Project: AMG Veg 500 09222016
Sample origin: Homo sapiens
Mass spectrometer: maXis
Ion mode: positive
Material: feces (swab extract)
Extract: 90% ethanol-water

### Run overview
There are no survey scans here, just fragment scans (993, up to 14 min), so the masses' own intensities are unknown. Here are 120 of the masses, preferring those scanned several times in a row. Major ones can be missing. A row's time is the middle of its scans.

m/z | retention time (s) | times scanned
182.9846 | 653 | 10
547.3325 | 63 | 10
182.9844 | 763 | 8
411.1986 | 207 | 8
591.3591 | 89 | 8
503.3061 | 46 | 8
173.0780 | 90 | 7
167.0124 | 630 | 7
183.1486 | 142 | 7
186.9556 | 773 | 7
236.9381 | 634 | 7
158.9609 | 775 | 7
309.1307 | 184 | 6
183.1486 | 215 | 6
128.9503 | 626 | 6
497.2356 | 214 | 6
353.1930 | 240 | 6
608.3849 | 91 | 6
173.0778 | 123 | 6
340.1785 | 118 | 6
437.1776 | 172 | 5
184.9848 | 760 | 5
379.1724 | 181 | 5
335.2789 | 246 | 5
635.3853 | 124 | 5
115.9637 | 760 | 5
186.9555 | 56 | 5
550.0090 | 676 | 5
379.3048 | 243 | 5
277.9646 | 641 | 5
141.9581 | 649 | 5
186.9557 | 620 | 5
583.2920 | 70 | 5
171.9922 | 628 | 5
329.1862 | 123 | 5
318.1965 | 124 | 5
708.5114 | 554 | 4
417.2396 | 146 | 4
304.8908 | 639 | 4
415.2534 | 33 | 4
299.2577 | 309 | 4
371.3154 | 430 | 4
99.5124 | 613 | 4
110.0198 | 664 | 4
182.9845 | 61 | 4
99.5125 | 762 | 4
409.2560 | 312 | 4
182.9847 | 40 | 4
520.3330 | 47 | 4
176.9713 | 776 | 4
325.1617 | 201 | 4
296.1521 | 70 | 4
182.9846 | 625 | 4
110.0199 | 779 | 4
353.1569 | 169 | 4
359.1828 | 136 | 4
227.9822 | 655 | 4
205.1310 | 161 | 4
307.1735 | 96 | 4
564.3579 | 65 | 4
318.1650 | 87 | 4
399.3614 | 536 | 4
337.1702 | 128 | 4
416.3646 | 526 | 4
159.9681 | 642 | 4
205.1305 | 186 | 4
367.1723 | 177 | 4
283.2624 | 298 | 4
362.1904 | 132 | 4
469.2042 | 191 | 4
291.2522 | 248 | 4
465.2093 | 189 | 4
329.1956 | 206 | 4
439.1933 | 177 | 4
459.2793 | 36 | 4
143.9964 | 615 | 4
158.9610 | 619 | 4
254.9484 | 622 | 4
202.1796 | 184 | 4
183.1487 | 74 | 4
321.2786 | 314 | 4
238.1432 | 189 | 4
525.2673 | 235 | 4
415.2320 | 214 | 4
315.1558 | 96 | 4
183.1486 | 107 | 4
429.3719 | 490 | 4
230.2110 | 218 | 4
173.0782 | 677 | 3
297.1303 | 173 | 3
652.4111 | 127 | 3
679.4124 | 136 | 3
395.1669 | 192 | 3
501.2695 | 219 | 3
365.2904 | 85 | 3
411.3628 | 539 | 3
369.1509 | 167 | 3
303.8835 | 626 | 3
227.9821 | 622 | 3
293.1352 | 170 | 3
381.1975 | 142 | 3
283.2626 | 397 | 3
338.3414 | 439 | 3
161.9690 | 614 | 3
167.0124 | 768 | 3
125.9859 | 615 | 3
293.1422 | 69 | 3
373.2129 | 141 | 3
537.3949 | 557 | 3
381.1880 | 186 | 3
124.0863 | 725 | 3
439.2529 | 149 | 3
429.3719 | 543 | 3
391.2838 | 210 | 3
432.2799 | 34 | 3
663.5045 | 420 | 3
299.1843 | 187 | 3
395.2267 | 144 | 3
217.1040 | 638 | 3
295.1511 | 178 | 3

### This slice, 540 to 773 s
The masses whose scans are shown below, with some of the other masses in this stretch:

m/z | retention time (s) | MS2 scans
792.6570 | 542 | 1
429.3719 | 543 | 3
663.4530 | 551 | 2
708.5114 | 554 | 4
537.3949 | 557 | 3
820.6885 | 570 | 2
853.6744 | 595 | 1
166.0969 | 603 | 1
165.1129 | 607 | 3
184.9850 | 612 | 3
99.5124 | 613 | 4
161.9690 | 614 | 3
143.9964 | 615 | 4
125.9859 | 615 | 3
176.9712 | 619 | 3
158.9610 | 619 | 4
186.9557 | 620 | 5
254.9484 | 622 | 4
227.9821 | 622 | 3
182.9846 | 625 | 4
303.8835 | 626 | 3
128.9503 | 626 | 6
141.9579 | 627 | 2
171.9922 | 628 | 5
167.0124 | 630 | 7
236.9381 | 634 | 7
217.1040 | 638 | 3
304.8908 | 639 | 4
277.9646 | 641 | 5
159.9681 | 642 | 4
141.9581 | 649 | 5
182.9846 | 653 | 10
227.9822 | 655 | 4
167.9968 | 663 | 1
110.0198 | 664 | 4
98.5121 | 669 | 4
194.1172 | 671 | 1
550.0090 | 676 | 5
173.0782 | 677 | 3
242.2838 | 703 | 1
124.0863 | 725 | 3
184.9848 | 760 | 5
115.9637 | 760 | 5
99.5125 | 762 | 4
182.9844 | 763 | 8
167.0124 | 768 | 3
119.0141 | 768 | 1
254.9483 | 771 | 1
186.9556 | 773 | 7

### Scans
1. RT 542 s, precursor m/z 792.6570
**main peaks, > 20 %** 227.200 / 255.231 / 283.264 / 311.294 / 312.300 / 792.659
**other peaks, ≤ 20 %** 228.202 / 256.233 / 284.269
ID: Tentatively CCCCCCCCCCCCCCCCCC(=O)OCCOCCOCCOCCOCCOCCOCCOC(=O)CCCCCCCCCCC or a related isomer (C44H86O10, [M+NH4]+). (p = 0.58).
Peak formulas, by exact mass: m/z 227.200 C14H27O2+; m/z 255.231 C16H31O2+; m/z 283.264 C18H35O2+; m/z 311.294 C20H39O2+; m/z 792.659 C44H90NO10+ (precursor)

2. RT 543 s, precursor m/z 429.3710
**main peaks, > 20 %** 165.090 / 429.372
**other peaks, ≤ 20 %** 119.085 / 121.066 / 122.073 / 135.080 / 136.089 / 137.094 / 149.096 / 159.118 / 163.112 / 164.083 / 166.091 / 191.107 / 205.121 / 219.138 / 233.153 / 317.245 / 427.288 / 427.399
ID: The ion is C29H49O2+. (p = 0.98). Likely class: Prenol lipids.
Possible structures for C29H48O2 [M+H]+ (probability): Cc1c(C)c2c(c(C)c1O)CCC(C)(C=CCC(C)CCCC(C)CCCC(C)C)O2, p=26%; other, p=74%
Peak formulas, by exact mass: m/z 119.085 C9H11+; m/z 135.080 C9H11O+; m/z 149.096 C10H13O+; m/z 163.112 C11H15O+; m/z 165.090 C10H13O2+; m/z 191.107 C12H15O2+; m/z 219.138 C14H19O2+; m/z 233.153 C15H21O2+; m/z 317.245 C21H33O2+; m/z 429.372 C29H49O2+ (precursor)

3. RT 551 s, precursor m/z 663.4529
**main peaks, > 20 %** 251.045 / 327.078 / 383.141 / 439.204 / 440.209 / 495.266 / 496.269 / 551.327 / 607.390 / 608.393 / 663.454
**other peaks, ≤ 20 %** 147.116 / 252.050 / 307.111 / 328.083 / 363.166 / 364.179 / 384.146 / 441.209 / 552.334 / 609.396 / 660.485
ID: Putatively Tris(2,4-di-tert-butylphenyl)phosphate (C42H63O4P, [M+H]+): CC(C)(C)c1ccc(OP(=O)(Oc2ccc(C(C)(C)C)cc2C(C)(C)C)Oc2ccc(C(C)(C)C)cc2C(C)(C)C)c(C(C)(C)C)c1.
Peak formulas, by exact mass: m/z 383.141 C22H24O4P+; m/z 439.204 C26H32O4P+; m/z 495.266 C30H40O4P+; m/z 551.327 C34H48O4P+; m/z 552.334 C34H49O4P+•; m/z 607.390 C38H56O4P+; m/z 663.454 C42H64O4P+ (precursor)

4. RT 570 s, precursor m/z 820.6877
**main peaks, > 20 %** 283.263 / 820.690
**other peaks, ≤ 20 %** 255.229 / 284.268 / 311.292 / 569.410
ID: Tentative composition C46H94NO10+. (p = 0.70).
Possible structures for C46H90O10 [M+NH4]+ (probability): CCCCCCCCCCCCCCCC(=O)OCCOCCOCCOCCOCCOCCOCCOC(=O)CCCCCCCCCCCCCCC, p=40%; other, p=60%
Peak formulas, by exact mass: m/z 283.263 C18H35O2+; m/z 311.292 C20H39O2+; m/z 820.690 C46H94NO10+ (precursor)

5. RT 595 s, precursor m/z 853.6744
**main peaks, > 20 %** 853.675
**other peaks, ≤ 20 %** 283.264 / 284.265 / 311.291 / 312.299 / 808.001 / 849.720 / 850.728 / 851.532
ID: The ion is C48H94NaO10+. Another ion of the same compound would help confirm this.

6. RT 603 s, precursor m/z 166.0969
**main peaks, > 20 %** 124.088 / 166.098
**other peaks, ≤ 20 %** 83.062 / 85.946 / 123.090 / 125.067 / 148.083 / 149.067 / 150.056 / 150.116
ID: Likely formula C8H11N3O ([M+H]+, ion C8H12N3O+). (p = 0.74).
Possible structures for C8H11N3O [M+H]+ (probability): CC(=O)Nc1nc(N)ccc1C (in silico), p=7%; CC(=O)Nc1ccc(C)c(N)n1 (in silico), p=4%; other, p=89%
Peak formulas, by exact mass: m/z 124.088 C6H10N3+; m/z 166.098 C8H12N3O+ (precursor)

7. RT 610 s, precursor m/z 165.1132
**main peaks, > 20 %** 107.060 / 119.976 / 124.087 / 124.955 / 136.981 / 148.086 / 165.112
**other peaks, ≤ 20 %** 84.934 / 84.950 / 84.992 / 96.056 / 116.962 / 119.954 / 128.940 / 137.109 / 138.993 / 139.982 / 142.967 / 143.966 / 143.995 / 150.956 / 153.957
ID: Tentative composition C8H13N4+.

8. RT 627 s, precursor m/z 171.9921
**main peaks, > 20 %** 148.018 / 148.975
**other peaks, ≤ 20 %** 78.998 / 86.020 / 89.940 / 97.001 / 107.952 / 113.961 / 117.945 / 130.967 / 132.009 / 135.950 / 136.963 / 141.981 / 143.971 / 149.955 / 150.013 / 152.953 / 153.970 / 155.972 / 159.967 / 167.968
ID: Reads as inorganic or metal-containing ion. (p = 0.65)

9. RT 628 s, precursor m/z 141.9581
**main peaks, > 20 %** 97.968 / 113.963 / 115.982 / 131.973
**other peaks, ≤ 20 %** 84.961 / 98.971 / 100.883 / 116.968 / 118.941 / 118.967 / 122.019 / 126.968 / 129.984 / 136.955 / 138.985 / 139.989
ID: Reads as inorganic or metal-containing ion. (p = 0.80)

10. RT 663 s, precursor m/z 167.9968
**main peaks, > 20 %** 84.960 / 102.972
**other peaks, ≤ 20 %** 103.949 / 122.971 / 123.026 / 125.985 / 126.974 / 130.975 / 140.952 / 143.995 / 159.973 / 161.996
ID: Reads as inorganic or metal-containing ion. (p = 0.80)

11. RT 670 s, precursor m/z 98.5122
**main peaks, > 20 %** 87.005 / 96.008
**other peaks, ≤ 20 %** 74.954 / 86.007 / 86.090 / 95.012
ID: Formula: undetermined. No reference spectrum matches.

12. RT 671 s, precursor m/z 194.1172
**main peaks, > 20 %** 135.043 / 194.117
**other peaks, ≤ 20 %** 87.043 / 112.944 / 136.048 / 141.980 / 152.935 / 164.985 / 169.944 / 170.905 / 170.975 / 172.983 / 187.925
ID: Tentative composition C11H16NO2+. (p = 0.59).
Peak formulas, by exact mass: m/z 87.043 C4H7O2+; m/z 135.043 C8H7O2+; m/z 194.117 C11H16NO2+ (precursor)

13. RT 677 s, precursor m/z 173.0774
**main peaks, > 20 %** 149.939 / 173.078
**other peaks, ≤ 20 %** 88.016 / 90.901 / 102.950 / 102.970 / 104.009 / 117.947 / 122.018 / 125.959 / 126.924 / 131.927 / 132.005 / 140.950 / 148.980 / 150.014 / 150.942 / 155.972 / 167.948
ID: Reads as inorganic or metal-containing ion. A better scan would help confirm this. (p = 0.71)

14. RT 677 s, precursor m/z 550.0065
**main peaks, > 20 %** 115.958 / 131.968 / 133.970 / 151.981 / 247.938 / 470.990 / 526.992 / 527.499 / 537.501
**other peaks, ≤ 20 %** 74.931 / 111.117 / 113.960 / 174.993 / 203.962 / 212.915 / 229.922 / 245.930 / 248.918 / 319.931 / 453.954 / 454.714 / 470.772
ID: Reads as inorganic or metal-containing ion. (p = 0.65)

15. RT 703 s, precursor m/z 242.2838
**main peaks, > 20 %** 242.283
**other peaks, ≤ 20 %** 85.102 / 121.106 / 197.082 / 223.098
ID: The ion is C16H36N+. (p = 0.92). Likely class: Organonitrogen compounds.
Peak formulas, by exact mass: m/z 85.102 C6H13+; m/z 242.283 C16H36N+ (precursor)

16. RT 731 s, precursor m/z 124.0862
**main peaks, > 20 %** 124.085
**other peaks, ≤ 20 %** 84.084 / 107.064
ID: The ion is C6H10N3+. A better scan would help confirm this.

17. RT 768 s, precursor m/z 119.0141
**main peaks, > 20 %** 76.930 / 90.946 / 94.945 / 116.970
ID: Reads as inorganic or metal-containing ion. (p = 0.65)

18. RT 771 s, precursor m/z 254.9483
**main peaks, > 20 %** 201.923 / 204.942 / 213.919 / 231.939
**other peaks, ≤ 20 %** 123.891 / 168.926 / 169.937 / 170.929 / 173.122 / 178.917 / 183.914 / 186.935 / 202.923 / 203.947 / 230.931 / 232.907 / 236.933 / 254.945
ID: Reads as inorganic or metal-containing ion. (p = 0.65)

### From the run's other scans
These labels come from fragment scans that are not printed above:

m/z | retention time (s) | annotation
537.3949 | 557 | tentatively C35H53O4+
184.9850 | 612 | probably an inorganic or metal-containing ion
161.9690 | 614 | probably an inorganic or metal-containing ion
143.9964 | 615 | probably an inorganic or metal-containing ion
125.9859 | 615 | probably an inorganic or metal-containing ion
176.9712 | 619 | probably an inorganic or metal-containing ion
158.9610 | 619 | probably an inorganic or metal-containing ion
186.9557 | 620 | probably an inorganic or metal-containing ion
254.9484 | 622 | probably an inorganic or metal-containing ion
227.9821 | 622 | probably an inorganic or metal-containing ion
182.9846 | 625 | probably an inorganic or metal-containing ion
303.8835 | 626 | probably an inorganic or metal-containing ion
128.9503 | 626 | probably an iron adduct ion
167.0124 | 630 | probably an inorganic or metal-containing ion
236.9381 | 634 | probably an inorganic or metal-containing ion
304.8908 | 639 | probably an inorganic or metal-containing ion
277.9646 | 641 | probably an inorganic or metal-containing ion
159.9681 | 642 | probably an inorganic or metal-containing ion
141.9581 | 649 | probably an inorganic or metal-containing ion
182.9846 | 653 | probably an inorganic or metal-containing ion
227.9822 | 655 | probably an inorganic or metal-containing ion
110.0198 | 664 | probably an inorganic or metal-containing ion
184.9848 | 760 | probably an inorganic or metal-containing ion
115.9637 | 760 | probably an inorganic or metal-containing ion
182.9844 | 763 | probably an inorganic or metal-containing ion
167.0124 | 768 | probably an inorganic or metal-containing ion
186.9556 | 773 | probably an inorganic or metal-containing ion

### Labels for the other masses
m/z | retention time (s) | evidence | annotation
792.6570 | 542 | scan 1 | tentatively CCCCCCCCCCCCCCCCCC(=O)OCCOCCOCCOCCOCCOCCOCCOC(=O)CCCCCCCCCCC or an isomer, C44H86O10 [M+NH4]+, usually a lab contaminant
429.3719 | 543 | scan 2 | C29H49O2+
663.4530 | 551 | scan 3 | putatively Tris(2,4-di-tert-butylphenyl)phosphate, C42H63O4P [M+H]+, usually a lab contaminant
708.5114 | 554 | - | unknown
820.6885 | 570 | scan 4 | tentatively C46H94NO10+
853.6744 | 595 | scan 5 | probably C48H94NaO10+
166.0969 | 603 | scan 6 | probably C8H11N3O [M+H]+
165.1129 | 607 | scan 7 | tentatively C8H13N4+
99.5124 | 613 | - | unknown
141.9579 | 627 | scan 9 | probably an inorganic or metal-containing ion
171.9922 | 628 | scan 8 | probably an inorganic or metal-containing ion
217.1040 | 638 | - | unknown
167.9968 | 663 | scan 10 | probably an inorganic or metal-containing ion
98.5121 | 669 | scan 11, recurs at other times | unknown (perhaps background, or a peak's tail)
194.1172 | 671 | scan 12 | tentatively C11H16NO2+
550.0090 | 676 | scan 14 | probably an inorganic or metal-containing ion
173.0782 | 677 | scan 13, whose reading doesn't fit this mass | unknown
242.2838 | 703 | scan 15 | C16H36N+
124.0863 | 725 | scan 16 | probably C6H10N3+
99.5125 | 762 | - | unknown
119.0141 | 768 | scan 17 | probably an inorganic or metal-containing ion
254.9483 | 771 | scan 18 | probably an inorganic or metal-containing ion